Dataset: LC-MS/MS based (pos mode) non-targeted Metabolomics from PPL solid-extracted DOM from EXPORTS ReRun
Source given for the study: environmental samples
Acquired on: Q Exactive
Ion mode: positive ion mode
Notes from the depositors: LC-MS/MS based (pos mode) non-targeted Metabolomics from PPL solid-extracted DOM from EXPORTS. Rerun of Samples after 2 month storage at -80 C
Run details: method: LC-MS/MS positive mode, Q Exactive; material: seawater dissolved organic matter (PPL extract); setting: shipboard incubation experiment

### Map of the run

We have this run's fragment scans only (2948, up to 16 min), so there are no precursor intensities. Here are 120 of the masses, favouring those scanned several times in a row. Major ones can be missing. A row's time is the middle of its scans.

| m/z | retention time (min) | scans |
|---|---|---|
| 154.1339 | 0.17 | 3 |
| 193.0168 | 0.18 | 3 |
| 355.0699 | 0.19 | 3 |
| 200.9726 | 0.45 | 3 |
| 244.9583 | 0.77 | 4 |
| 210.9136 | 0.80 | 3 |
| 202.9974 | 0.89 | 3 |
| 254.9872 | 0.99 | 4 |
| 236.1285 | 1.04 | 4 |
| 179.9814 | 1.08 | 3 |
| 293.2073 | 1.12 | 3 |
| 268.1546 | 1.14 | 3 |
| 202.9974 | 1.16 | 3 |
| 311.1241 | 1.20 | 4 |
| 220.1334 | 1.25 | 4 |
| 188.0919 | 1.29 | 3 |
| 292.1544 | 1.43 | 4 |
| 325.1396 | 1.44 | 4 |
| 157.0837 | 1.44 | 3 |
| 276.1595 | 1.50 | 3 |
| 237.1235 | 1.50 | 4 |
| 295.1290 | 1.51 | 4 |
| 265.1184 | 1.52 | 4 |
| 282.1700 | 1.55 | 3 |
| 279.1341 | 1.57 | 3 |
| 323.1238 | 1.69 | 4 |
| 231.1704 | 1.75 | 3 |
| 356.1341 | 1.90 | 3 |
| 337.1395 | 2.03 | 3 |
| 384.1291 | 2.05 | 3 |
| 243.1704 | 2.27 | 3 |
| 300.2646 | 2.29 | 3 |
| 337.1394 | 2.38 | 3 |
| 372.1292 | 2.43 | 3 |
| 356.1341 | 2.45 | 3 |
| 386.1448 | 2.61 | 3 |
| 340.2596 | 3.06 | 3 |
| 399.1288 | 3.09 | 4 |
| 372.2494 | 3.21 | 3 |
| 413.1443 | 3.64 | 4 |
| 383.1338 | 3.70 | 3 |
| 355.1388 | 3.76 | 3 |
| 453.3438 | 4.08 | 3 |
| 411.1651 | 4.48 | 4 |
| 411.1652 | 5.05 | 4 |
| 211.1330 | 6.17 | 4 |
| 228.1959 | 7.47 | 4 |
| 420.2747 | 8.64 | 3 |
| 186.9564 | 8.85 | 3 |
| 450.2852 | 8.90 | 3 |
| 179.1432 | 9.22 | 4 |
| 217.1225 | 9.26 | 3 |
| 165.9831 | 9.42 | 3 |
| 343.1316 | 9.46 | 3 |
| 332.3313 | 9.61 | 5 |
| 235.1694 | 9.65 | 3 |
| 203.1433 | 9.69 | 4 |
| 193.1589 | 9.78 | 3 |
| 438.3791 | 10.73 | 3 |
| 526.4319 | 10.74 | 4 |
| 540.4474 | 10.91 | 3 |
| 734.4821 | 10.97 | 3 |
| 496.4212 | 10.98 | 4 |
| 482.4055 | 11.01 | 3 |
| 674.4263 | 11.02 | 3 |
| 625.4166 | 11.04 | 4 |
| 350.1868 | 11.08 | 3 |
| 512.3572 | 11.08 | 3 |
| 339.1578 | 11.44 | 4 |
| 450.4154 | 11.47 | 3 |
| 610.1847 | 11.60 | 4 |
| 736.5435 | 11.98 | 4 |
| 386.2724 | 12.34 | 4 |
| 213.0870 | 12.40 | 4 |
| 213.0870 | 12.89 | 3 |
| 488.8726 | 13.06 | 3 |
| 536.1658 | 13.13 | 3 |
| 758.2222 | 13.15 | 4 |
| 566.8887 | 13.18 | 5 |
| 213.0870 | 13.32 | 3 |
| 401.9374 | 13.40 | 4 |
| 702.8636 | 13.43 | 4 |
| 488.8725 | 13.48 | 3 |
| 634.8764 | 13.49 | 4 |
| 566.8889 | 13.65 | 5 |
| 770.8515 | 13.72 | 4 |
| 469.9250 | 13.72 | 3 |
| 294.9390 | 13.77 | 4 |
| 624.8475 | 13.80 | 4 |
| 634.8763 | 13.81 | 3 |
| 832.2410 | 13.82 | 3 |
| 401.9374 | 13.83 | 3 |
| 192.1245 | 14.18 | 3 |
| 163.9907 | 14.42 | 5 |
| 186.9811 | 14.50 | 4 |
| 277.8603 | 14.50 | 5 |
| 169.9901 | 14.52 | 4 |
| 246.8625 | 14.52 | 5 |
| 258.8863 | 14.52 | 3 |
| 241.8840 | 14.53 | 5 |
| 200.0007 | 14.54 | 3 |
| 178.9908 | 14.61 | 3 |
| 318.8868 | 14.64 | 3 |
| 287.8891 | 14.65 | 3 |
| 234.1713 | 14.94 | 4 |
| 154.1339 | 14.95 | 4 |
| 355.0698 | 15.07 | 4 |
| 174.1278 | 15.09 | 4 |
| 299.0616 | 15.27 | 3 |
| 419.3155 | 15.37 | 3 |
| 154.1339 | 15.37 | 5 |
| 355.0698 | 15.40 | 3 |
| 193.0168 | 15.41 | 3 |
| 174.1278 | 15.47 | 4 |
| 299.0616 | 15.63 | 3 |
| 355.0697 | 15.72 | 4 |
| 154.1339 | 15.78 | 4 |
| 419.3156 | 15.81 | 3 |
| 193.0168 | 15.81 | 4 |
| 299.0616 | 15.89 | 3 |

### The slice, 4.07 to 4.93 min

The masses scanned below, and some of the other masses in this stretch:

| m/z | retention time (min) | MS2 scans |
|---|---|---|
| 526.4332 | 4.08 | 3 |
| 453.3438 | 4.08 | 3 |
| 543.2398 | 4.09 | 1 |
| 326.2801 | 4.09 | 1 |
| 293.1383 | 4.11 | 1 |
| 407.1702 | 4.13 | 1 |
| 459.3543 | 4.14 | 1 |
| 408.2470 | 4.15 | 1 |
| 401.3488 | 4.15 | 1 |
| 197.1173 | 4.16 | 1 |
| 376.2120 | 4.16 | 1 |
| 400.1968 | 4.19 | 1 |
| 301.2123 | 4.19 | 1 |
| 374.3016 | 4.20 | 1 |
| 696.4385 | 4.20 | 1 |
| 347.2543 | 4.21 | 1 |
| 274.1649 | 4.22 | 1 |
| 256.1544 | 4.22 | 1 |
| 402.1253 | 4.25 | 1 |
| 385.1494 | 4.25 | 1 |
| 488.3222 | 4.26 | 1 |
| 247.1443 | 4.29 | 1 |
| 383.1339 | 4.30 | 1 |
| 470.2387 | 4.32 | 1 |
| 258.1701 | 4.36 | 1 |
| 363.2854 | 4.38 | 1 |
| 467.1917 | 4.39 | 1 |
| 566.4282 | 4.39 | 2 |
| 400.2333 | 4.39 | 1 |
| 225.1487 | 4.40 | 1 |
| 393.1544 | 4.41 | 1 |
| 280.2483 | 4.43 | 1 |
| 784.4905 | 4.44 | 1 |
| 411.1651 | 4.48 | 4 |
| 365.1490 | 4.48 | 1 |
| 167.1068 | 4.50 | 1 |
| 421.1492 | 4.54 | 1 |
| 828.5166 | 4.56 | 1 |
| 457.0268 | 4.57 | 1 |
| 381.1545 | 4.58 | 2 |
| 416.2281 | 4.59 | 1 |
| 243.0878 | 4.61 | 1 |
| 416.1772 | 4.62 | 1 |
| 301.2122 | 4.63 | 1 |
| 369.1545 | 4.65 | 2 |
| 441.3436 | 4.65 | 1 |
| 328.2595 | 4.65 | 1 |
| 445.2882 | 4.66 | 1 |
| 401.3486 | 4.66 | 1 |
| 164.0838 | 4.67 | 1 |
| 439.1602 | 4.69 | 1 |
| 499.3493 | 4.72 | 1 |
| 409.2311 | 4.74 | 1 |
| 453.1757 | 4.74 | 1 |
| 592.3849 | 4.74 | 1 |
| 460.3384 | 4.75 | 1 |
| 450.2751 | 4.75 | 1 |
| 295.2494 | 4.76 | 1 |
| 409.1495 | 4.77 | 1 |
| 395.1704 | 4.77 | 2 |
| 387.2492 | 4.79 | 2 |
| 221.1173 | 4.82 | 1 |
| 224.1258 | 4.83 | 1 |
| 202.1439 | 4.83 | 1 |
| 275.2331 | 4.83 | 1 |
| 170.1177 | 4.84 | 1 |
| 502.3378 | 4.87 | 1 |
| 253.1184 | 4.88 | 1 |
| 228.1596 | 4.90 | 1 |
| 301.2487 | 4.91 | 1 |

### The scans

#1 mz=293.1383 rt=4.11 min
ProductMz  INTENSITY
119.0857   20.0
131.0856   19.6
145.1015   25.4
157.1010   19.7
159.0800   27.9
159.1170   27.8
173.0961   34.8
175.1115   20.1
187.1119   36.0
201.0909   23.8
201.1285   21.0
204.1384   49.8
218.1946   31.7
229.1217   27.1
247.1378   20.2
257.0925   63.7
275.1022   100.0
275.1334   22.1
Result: Composition C16H21O5+; not identified further.
Annotated peaks:
119.0857: C9H11+ (loss of C7H10O5)
131.0856: C10H11+ (loss of C6H10O5)
145.1015: C11H13+ (loss of C5H8O5)
157.1010: C12H13+ (loss of C4H8O5)
159.0800: C11H11O+ (loss of C5H10O4)
159.1170: C12H15+ (loss of C4H6O5)
173.0961: C12H13O+ (loss of C4H8O4)
175.1115: C12H15O+ (loss of C4H6O4)
187.1119: C13H15O+ (loss of C3H6O4)
201.0909: C13H13O2+ (loss of C3H8O3)
201.1285: C14H17O+ (loss of C2H4O4)

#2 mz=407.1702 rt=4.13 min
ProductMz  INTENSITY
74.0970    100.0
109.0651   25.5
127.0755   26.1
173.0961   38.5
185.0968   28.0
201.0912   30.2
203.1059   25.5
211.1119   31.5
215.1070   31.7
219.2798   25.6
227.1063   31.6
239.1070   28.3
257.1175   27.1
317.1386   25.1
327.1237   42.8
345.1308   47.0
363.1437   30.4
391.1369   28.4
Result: Ion formula probably C21H27O8+.
Annotated peaks:
109.0651: C7H9O+
127.0755: C7H11O2+
173.0961: C12H13O+
185.0968: C13H13O+
201.0912: C13H13O2+
211.1119: C15H15O+ (loss of C6H12O7)
215.1070: C14H15O2+ (loss of C7H12O6)
239.1070: C16H15O2+ (loss of C5H12O6)
257.1175: C16H17O3+ (loss of C5H10O5)
317.1386: C18H21O5+ (loss of C3H6O3)
327.1237: C19H19O5+

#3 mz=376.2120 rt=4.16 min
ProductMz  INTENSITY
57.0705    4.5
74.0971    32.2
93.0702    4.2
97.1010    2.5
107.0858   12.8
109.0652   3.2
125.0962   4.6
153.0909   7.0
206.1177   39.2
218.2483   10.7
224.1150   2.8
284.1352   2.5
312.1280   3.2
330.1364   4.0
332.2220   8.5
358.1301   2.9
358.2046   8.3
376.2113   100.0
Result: Composition C21H30NO5+; not identified further.
Annotated peaks:
57.0705: C4H9+
74.0971: C4H12N+
93.0702: C7H9+
97.1010: C7H13+
107.0858: C8H11+
109.0652: C7H9O+
125.0962: C8H13O+
153.0909: C9H13O2+
206.1177: C12H16NO2+ (loss of C9H14O3)
376.2113: precursor

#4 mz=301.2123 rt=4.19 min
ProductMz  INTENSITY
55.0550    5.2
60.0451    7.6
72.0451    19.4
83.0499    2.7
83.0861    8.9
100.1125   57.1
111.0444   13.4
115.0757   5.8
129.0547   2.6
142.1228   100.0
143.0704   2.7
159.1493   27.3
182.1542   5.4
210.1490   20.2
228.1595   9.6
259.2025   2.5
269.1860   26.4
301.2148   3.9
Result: Ion C15H29N2O4+, likely [M+H]+ of C15H28N2O4; structure open. Likely class: Fatty Acyls.
Annotated peaks:
55.0550: C4H7+
60.0451: C2H6NO+
72.0451: C3H6NO+
83.0861: C6H11+
100.1125: C6H14N+
111.0444: C6H7O2+ (loss of C9H22N2O2)
115.0757: C6H11O2+ (loss of C9H18N2O2)
142.1228: C8H16NO+ (loss of C7H13NO3)
159.1493: C8H19N2O+ (loss of C7H10O3)
182.1542: C11H20NO+ (loss of C4H9NO3)
210.1490: C12H20NO2+ (loss of C3H9NO2)
228.1595: C12H22NO3+ (loss of C3H7NO)
269.1860: C14H25N2O3+ (loss of CH4O)
301.2148: precursor
Structure candidates for C15H28N2O4 [M+H]+, most likely first:
CC(=O)NCCCCCCNC(=O)CCCCCC(=O)O (in silico) 0.06
COC(=O)CCCCC(=O)NCCCCCCNC(C)=O (in silico) 0.06
none of these 0.88

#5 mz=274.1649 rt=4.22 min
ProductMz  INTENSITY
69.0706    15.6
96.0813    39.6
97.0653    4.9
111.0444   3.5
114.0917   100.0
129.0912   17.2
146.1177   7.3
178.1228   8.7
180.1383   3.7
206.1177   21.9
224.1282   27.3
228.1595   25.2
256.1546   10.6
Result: Composition C13H24NO5+; not identified further. Likely class: Fatty Acyls.
Annotated peaks:
69.0706: C5H9+
96.0813: C6H10N+ (loss of C7H14O5)
97.0653: C6H9O+ (loss of C7H15NO4)
114.0917: C6H12NO+ (loss of C7H12O4)
129.0912: C7H13O2+ (loss of C6H11NO3)
146.1177: C7H16NO2+ (loss of C6H8O3)
178.1228: C11H16NO+
206.1177: C12H16NO2+
224.1282: C12H18NO3+
228.1595: C12H22NO3+ (loss of CH2O2)
256.1546: C13H22NO4+ (loss of H2O)

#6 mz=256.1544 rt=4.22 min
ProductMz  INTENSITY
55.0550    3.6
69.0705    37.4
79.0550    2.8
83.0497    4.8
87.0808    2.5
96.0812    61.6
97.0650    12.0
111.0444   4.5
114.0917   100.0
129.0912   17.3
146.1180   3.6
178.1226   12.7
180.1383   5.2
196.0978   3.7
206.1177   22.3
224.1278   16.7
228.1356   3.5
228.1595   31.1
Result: Composition C13H22NO4+; not identified further. Likely class: Fatty Acyls.
Annotated peaks:
69.0705: C5H9+ (loss of C8H13NO4)
83.0497: C5H7O+ (loss of C8H15NO3)
96.0812: C6H10N+ (loss of C7H12O4)
97.0650: C6H9O+ (loss of C7H13NO3)
111.0444: C6H7O2+ (loss of C7H15NO2)
114.0917: C6H12NO+ (loss of C7H10O3)
129.0912: C7H13O2+ (loss of C6H9NO2)
178.1226: C11H16NO+ (loss of C2H6O3)
180.1383: C11H18NO+ (loss of C2H4O3)
206.1177: C12H16NO2+
224.1278: C12H18NO3+ (loss of CH4O)
228.1595: C12H22NO3+ (loss of CO)

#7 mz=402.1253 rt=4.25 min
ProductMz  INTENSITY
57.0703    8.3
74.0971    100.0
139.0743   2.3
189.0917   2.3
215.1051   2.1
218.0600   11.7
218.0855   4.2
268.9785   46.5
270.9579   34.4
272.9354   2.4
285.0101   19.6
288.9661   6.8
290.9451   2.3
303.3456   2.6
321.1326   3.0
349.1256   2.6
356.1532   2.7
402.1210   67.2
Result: Fragments with one fitting formula: 74.0971 C4H12N+, 57.0703 C4H9+.

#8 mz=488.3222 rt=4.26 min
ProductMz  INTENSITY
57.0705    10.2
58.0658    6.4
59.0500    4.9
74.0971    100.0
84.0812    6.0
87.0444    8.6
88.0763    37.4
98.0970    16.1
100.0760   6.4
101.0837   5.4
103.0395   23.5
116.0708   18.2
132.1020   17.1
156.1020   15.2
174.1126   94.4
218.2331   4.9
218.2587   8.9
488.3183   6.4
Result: Ion C25H46NO8+, likely [M+H]+ of C25H45NO8; structure open.
Annotated peaks:
57.0705: C4H9+
58.0658: C3H8N+
59.0500: C3H7O+
74.0971: C4H12N+
84.0812: C5H10N+
87.0444: C4H7O2+
88.0763: C4H10NO+
98.0970: C6H12N+
100.0760: C5H10NO+
103.0395: C4H7O3+
116.0708: C5H10NO2+
132.1020: C6H14NO2+
156.1020: C8H14NO2+
174.1126: C8H16NO3+
488.3183: precursor

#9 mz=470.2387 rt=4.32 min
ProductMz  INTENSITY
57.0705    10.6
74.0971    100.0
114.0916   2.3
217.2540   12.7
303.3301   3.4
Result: Fragments with one fitting formula: 74.0971 C4H12N+, 57.0705 C4H9+. Ranked ion formulas (unconfirmed): C23H36NO9+, score 0.78.

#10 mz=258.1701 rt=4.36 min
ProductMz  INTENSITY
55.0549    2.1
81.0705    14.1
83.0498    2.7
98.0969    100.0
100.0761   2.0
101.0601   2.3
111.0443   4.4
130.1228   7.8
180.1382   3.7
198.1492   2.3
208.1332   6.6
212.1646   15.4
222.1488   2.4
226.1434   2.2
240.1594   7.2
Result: Composition C13H24NO4+; not identified further.
Annotated peaks:
81.0705: C6H9+ (loss of C7H15NO4)
98.0969: C6H12N+ (loss of C7H12O4)
111.0443: C6H7O2+ (loss of C7H17NO2)
130.1228: C7H16NO+ (loss of C6H8O3)
208.1332: C12H18NO2+
212.1646: C12H22NO2+ (loss of CH2O2)
240.1594: C13H22NO3+ (loss of H2O)

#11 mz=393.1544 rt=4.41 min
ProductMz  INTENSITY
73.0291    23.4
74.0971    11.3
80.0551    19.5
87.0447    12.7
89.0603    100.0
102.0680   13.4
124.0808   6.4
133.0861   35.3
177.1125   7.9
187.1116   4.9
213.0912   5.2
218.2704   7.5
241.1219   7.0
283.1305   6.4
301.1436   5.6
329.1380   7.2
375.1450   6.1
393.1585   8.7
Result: Ion C20H25O8+, likely [M+H]+ of C20H24O8; structure open.
Annotated peaks:
73.0291: C3H5O2+
87.0447: C4H7O2+
89.0603: C4H9O2+
133.0861: C6H13O3+
177.1125: C8H17O4+
187.1116: C13H15O+
213.0912: C14H13O2+ (loss of C6H12O6)
301.1436: C18H21O4+ (loss of C2H4O4)
375.1450: C20H23O7+ (loss of H2O)
393.1585: precursor

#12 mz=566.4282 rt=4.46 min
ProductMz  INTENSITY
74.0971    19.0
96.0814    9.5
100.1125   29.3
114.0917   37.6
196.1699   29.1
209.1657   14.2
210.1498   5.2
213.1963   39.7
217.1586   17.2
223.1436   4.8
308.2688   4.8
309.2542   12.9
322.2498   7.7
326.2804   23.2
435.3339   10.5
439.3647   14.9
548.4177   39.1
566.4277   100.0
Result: Ion C30H56N5O5+, likely [M+H]+ of C30H55N5O5; structure open. Likely class: Lactams.
Annotated peaks:
74.0971: C4H12N+
96.0814: C6H10N+
100.1125: C6H14N+
114.0917: C6H12NO+
196.1699: C12H22NO+
209.1657: C12H21N2O+
210.1498: C12H20NO2+
213.1963: C12H25N2O+
217.1586: C15H21O+
223.1436: C10H17N5O+•
309.2542: C18H33N2O2+
322.2498: C18H32N3O2+
326.2804: C18H36N3O2+
435.3339: C24H43N4O3+ (loss of C6H13NO2)
439.3647: C24H47N4O3+ (loss of C6H9NO2)
548.4177: C30H54N5O4+ (loss of H2O)
566.4277: precursor

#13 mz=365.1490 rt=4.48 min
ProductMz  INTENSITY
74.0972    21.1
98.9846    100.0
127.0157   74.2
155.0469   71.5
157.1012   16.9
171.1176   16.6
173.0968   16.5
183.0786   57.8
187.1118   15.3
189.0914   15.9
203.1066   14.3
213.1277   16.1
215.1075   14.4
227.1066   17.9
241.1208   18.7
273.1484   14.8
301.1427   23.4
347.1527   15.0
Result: Composition C12H31O8P2+; not identified further.
Annotated peaks:
98.9846: H4O4P+
127.0157: C2H8O4P+
155.0469: C4H12O4P+
157.1012: C12H13+
173.0968: C12H13O+
183.0786: C6H16O4P+ (loss of C6H15O4P)
189.0914: C12H13O2+
241.1208: C9H22O5P+ (loss of C3H9O3P)

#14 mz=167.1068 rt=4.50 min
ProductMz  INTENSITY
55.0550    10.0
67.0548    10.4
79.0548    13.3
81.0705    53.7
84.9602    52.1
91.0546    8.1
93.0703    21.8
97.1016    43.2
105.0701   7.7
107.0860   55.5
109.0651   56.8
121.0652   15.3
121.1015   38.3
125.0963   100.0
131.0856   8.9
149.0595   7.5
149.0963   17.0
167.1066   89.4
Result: Composition C10H15O2+; not identified further.
Annotated peaks:
55.0550: C4H7+ (loss of C6H8O2)
67.0548: C5H7+ (loss of C5H8O2)
79.0548: C6H7+ (loss of C4H8O2)
81.0705: C6H9+ (loss of C4H6O2)
91.0546: C7H7+ (loss of C3H8O2)
93.0703: C7H9+ (loss of C3H6O2)
97.1016: C7H13+ (loss of C3H2O2)
105.0701: C8H9+ (loss of C2H6O2)
107.0860: C8H11+ (loss of C2H4O2)
109.0651: C7H9O+ (loss of C3H6O)
121.0652: C8H9O+ (loss of C2H6O)
121.1015: C9H13+ (loss of CH2O2)
125.0963: C8H13O+ (loss of C2H2O)
131.0856: C10H11+ (loss of 2 H2O)
149.0963: C10H13O+ (loss of H2O)
167.1066: precursor

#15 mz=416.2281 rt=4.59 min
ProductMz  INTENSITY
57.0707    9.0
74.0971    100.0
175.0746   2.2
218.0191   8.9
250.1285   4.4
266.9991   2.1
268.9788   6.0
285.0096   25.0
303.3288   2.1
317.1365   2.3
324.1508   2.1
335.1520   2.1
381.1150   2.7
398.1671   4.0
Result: Ion formula probably C20H34NO8+. A better scan would help confirm this.
Annotated peaks:
57.0707: C4H9+
74.0971: C4H12N+
250.1285: C10H20NO6+ (loss of C10H14O2)

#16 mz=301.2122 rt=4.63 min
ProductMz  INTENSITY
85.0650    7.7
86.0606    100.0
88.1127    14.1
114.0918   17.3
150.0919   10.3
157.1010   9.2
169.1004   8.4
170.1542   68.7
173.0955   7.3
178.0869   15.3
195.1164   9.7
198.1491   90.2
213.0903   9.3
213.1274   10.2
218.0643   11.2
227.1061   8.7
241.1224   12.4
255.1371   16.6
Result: Ion C15H29N2O4+, likely [M+H]+ of C15H28N2O4; structure open. Likely class: Carboxylic acids and derivatives.
Annotated peaks:
85.0650: C5H9O+
86.0606: C4H8NO+
88.1127: C5H14N+
114.0918: C6H12NO+ (loss of C9H17NO3)
150.0919: C9H12NO+
157.1010: C12H13+
170.1542: C10H20NO+ (loss of C5H9NO3)
198.1491: C11H20NO2+ (loss of C4H9NO2)

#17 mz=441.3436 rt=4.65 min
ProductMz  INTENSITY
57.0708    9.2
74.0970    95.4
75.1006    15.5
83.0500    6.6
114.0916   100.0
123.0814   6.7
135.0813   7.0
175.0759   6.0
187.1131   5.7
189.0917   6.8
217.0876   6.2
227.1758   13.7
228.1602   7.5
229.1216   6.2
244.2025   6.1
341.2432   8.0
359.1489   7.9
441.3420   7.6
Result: Ion formula probably C23H45N4O4+.
Annotated peaks:
57.0708: C4H9+
74.0970: C4H12N+
83.0500: C5H7O+
114.0916: C6H12NO+
123.0814: C8H11O+
135.0813: C9H11O+
175.0759: C11H11O2+
187.1131: C13H15O+
189.0917: C12H13O2+
217.0876: C13H13O3+
227.1758: C12H23N2O2+
228.1602: C12H22NO3+
244.2025: C12H26N3O2+ (loss of C11H19NO2)
441.3420: precursor

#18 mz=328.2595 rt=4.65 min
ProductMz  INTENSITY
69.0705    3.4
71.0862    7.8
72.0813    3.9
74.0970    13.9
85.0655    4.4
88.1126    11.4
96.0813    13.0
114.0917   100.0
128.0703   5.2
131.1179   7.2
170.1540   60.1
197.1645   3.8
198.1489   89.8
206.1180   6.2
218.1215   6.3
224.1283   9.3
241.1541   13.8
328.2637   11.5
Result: Composition C17H34N3O3+; not identified further.
Annotated peaks:
71.0862: C5H11+
74.0970: C4H12N+
85.0655: C5H9O+
88.1126: C5H14N+
96.0813: C6H10N+
114.0917: C6H12NO+
128.0703: C6H10NO2+
131.1179: C6H15N2O+ (loss of C11H19NO2)
170.1540: C10H20NO+ (loss of C7H14N2O2)
198.1489: C11H20NO2+ (loss of C6H14N2O)
328.2637: precursor

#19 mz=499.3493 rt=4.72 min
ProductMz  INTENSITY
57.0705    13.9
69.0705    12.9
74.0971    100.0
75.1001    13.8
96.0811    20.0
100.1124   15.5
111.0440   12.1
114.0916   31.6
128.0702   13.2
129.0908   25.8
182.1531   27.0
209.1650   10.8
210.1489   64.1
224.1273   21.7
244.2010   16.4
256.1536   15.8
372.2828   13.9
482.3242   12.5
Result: Ion C25H47N4O6+, likely [M+H]+ of C25H46N4O6; structure open.
Annotated peaks:
57.0705: C4H9+
69.0705: C5H9+
74.0971: C4H12N+
96.0811: C6H10N+
100.1124: C6H14N+
111.0440: C6H7O2+
114.0916: C6H12NO+
128.0702: C6H10NO2+
129.0908: C7H13O2+
209.1650: C12H21N2O+
210.1489: C12H20NO2+
224.1273: C10H16N4O2+•
256.1536: C11H20N4O3+•
482.3242: C25H44N3O6+ (loss of NH3)

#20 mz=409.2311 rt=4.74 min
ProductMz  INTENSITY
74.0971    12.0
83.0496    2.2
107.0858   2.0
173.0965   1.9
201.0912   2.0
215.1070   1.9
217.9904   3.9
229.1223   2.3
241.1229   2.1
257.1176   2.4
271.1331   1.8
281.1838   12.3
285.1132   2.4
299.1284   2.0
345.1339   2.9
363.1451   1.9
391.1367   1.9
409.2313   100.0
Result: Ion C19H34N2NaO6+, likely [M+Na]+ of C19H34N2O6; structure open. This ion alone may not settle the call.
Annotated peaks:
74.0971: C4H12N+
83.0496: C5H7O+
107.0858: C8H11+
173.0965: C12H13O+
201.0912: C13H13O2+
215.1070: C14H15O2+
241.1229: C16H17O2+
257.1176: C16H17O3+
271.1331: C17H19O3+
281.1838: C13H26N2NaO3+ (loss of C6H8O3)
409.2313: precursor

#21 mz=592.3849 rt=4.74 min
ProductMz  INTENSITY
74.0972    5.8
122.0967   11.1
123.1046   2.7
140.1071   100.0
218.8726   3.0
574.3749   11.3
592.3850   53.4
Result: Composition C33H54NO8+; not identified further.
Annotated peaks:
74.0972: C4H12N+
122.0967: C8H12N+
140.1071: C8H14NO+
574.3749: C33H52NO7+ (loss of H2O)
592.3850: precursor

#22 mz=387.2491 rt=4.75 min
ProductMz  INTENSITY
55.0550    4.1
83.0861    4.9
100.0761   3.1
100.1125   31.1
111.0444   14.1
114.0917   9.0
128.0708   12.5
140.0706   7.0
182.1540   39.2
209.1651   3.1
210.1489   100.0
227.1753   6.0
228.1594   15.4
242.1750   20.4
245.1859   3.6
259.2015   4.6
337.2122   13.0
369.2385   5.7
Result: Comes out with scan 20, and the two masses fit one molecule, C19H34N2O6, as [M+Na]+ there and [M+H]+ here. So this ion is probably C19H35N2O6+.
Annotated peaks:
55.0550: C4H7+
83.0861: C6H11+
100.1125: C6H14N+
111.0444: C6H7O2+
114.0917: C6H12NO+
128.0708: C6H10NO2+
140.0706: C7H10NO2+
182.1540: C11H20NO+
210.1489: C12H20NO2+ (loss of C7H15NO4)
227.1753: C12H23N2O2+ (loss of C7H12O4)
228.1594: C12H22NO3+ (loss of C7H13NO3)
242.1750: C13H24NO3+ (loss of C6H11NO3)
259.2015: C13H27N2O3+ (loss of C6H8O3)
369.2385: C19H33N2O5+ (loss of H2O)

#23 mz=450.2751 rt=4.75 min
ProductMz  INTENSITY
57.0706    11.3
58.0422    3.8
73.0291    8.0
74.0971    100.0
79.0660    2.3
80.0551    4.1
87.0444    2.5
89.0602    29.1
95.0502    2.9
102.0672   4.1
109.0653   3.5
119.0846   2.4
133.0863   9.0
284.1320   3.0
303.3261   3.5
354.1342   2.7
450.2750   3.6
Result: Ranked ion formulas (unconfirmed): C27H36N3O3+, score 0.63. Top candidate: [M+H]+ of C27H35N3O3. Assuming C27H36N3O3+: assigned ions: 102.0672 C3H8N3O+, 74.0971 C4H12N+, 73.0291 C3H5O2+, 57.0706 C4H9+.

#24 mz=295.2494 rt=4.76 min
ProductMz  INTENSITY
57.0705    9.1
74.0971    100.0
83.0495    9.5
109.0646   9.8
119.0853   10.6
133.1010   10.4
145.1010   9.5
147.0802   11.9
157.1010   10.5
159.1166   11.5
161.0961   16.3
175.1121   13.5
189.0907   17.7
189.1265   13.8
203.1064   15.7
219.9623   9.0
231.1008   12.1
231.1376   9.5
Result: Fragments with one fitting formula: 83.0495 C5H7O+, 74.0971 C4H12N+, 57.0705 C4H9+.

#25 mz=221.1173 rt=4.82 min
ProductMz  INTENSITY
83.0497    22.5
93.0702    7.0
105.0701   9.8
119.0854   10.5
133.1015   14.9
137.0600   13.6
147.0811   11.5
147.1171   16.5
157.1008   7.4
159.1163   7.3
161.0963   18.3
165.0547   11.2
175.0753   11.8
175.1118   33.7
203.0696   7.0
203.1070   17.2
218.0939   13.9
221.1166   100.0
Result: Composition C13H17O3+; not identified further.
Annotated peaks:
83.0497: C5H7O+ (loss of C8H10O2)
93.0702: C7H9+ (loss of C6H8O3)
105.0701: C8H9+ (loss of C5H8O3)
119.0854: C9H11+ (loss of C4H6O3)
133.1015: C10H13+ (loss of C3H4O3)
137.0600: C8H9O2+ (loss of C5H8O)
147.0811: C10H11O+ (loss of C3H6O2)
147.1171: C11H15+ (loss of C2H2O3)
157.1008: C12H13+ (loss of CH2O2 + H2O)
161.0963: C11H13O+ (loss of C2H4O2)
165.0547: C9H9O3+ (loss of C4H8)
175.0753: C11H11O2+ (loss of C2H6O)
175.1118: C12H15O+ (loss of CH2O2)
203.1070: C13H15O2+ (loss of H2O)
221.1166: precursor

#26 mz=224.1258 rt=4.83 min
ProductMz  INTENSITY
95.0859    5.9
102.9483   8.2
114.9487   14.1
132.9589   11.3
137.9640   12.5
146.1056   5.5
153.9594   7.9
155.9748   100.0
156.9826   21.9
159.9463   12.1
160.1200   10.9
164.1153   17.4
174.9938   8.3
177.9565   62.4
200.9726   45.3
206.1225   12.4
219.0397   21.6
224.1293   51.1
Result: Fragments with one fitting formula: 95.0859 C7H11+.

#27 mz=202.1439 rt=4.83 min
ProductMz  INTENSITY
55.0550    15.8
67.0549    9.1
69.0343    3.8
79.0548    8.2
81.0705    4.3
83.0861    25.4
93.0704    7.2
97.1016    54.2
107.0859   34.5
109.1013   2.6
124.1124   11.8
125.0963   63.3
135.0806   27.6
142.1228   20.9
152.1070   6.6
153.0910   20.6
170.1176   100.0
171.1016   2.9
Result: Composition C10H20NO3+; not identified further. Likely class: Fatty Acyls.
Annotated peaks:
55.0550: C4H7+ (loss of C6H13NO3)
67.0549: C5H7+ (loss of C5H13NO3)
79.0548: C6H7+
81.0705: C6H9+ (loss of C4H11NO3)
83.0861: C6H11+ (loss of C4H9NO3)
93.0704: C7H9+
97.1016: C7H13+ (loss of C3H7NO3)
107.0859: C8H11+
124.1124: C8H14N+ (loss of C2H6O3)
125.0963: C8H13O+ (loss of C2H7NO2)
135.0806: C9H11O+
142.1228: C8H16NO+ (loss of C2H4O2)
152.1070: C9H14NO+
153.0910: C9H13O2+
170.1176: C9H16NO2+ (loss of CH4O)

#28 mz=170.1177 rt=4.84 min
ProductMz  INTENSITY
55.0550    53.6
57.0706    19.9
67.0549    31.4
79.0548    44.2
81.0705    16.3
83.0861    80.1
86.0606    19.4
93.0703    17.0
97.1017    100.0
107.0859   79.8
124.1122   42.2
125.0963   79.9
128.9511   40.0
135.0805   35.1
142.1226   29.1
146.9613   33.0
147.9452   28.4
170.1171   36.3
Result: Composition C9H16NO2+; not identified further. Possibly formed in the source.
Annotated peaks:
55.0550: C4H7+ (loss of C5H9NO2)
57.0706: C4H9+ (loss of C5H7NO2)
67.0549: C5H7+ (loss of C4H9NO2)
79.0548: C6H7+ (loss of C3H9NO2)
81.0705: C6H9+ (loss of C3H7NO2)
83.0861: C6H11+ (loss of C3H5NO2)
86.0606: C4H8NO+ (loss of C5H8O)
93.0703: C7H9+ (loss of C2H7NO2)
97.1017: C7H13+ (loss of C2H3NO2)
107.0859: C8H11+ (loss of CH5NO2)
124.1122: C8H14N+ (loss of CH2O2)
125.0963: C8H13O+ (loss of CH3NO)
135.0805: C9H11O+ (loss of H2O + NH3)
142.1226: C8H16NO+ (loss of CO)
170.1171: precursor

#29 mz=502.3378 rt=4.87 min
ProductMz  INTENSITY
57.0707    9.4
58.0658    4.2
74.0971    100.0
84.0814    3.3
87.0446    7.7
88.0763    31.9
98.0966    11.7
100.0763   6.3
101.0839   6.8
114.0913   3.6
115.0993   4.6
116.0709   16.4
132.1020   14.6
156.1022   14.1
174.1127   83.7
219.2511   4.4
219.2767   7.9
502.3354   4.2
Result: Ranked ion formulas (unconfirmed): C26H48NO8+, score 0.73. Assuming C26H48NO8+: assigned product ions: 174.1127 C8H16NO3+, 156.1022 C8H14NO2+, 132.1020 C6H14NO2+, 116.0709 C5H10NO2+, 100.0763 C5H10NO+, 98.0966 C6H12N+, 88.0763 C4H10NO+, 87.0446 C4H7O2+, 74.0971 C4H12N+, 58.0658 C3H8N+, 57.0707 C4H9+.

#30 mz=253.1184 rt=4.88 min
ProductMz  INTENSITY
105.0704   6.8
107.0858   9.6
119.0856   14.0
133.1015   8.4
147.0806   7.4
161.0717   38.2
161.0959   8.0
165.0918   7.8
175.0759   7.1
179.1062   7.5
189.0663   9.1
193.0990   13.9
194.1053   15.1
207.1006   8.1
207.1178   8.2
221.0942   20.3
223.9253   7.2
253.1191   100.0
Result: Ion C12H17N2O4+, likely [M+H]+ of C12H16N2O4; structure open. A better scan would help confirm this.
Annotated peaks:
105.0704: C8H9+ (loss of C4H8N2O4)
107.0858: C8H11+ (loss of C4H6N2O4)
119.0856: C9H11+ (loss of C3H6N2O4)
133.1015: C10H13+ (loss of C2H4N2O4)
147.0806: C10H11O+ (loss of C2H6N2O3)
161.0717: C9H9N2O+ (loss of C3H8O3)
161.0959: C11H13O+ (loss of CH4N2O3)
165.0918: C10H13O2+ (loss of C2H4N2O2)
175.0759: C11H11O2+ (loss of CH6N2O2)
189.0663: C10H9N2O2+
194.1053: C10H14N2O2+•
253.1191: precursor
Structure candidates for C12H16N2O4 [M+H]+, most likely first:
methyl 3-[5-(3-methoxy-3-oxopropyl)pyrazin-2-yl]propanoate, COC(=O)CCc1cnc(CCC(=O)OC)cn1 0.10
none of these 0.90

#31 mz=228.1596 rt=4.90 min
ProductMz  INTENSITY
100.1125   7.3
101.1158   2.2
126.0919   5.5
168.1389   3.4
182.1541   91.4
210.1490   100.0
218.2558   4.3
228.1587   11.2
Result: Ion C12H22NO3+, likely [M+H]+ of C12H21NO3; structure open.
Annotated peaks:
100.1125: C6H14N+ (loss of C6H8O3)
126.0919: C7H12NO+ (loss of C5H10O2)
182.1541: C11H20NO+ (loss of CH2O2)
210.1490: C12H20NO2+ (loss of H2O)
228.1587: precursor

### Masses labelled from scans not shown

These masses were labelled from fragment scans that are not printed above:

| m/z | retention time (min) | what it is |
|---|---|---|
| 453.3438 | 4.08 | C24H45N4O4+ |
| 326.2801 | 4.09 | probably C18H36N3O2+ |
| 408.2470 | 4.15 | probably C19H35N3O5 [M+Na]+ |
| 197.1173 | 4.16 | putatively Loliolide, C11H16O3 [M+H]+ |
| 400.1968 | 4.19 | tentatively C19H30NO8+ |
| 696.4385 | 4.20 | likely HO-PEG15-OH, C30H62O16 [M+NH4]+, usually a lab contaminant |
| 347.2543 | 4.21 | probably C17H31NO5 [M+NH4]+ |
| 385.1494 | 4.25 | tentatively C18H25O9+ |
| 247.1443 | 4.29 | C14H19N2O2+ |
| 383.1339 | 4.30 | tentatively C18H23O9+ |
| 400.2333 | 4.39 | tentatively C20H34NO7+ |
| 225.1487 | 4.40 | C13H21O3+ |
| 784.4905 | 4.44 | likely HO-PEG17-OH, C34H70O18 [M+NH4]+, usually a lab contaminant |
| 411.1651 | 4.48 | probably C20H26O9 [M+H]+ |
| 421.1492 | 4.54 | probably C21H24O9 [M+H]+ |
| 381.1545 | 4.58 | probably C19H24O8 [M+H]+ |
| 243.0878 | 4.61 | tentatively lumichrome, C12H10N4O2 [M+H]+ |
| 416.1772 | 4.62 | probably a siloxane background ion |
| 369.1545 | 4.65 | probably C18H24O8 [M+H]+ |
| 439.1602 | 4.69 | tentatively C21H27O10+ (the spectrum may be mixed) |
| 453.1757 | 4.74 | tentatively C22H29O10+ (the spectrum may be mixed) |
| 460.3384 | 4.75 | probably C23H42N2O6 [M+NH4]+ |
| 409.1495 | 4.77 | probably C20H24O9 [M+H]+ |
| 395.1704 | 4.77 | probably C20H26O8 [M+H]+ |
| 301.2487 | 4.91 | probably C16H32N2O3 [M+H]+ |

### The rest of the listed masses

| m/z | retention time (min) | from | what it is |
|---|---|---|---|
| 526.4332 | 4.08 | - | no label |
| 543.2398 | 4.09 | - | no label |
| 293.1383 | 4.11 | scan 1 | C16H21O5+ |
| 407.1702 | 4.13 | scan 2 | tentatively C21H27O8+ |
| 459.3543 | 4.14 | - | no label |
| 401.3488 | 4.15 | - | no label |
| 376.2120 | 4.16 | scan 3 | C21H30NO5+ |
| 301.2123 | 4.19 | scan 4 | probably C15H28N2O4 [M+H]+ |
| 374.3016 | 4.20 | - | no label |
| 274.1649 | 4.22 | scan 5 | C13H24NO5+ |
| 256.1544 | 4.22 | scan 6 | C13H22NO4+ |
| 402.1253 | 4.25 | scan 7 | no label |
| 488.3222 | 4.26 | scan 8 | probably C25H45NO8 [M+H]+ |
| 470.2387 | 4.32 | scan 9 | no label |
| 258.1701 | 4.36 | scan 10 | C13H24NO4+ |
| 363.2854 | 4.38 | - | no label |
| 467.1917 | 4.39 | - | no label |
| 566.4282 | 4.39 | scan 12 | probably C30H55N5O5 [M+H]+ |
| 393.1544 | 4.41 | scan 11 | probably C20H24O8 [M+H]+ |
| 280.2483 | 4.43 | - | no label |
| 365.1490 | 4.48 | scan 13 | C12H31O8P2+ |
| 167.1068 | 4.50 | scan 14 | C10H15O2+ |
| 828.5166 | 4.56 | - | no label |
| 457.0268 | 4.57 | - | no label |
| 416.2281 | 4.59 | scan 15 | tentatively C20H34NO8+ |
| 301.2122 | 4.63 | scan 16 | probably C15H28N2O4 [M+H]+ |
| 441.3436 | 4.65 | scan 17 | tentatively C23H45N4O4+ |
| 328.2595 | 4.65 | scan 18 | C17H34N3O3+ |
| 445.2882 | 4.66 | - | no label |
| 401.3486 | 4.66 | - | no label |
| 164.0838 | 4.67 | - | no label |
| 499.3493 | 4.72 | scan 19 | probably C25H46N4O6 [M+H]+ |
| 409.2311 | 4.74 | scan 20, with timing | probably [M+Na]+ of the molecule that gives 387.2492 (C19H34N2O6) |
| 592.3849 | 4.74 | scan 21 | C33H54NO8+ |
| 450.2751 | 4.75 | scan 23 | no label |
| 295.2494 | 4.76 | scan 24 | no label |
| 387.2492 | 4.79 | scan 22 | probably C19H34N2O6 [M+H]+ |
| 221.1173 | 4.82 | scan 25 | C13H17O3+ |
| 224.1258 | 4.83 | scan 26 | no label |
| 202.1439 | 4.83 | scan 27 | C10H20NO3+ |
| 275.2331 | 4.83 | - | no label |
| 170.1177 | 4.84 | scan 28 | C9H16NO2+ |
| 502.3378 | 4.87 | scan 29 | no label |
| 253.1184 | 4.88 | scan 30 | probably C12H16N2O4 [M+H]+ |
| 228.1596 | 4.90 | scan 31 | probably C12H21NO3 [M+H]+ |

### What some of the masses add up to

- At 4.79 min, 2 masses probably come from one molecule, C19H34N2O6: 387.2492 [M+H]+ and 409.2311 [M+Na]+.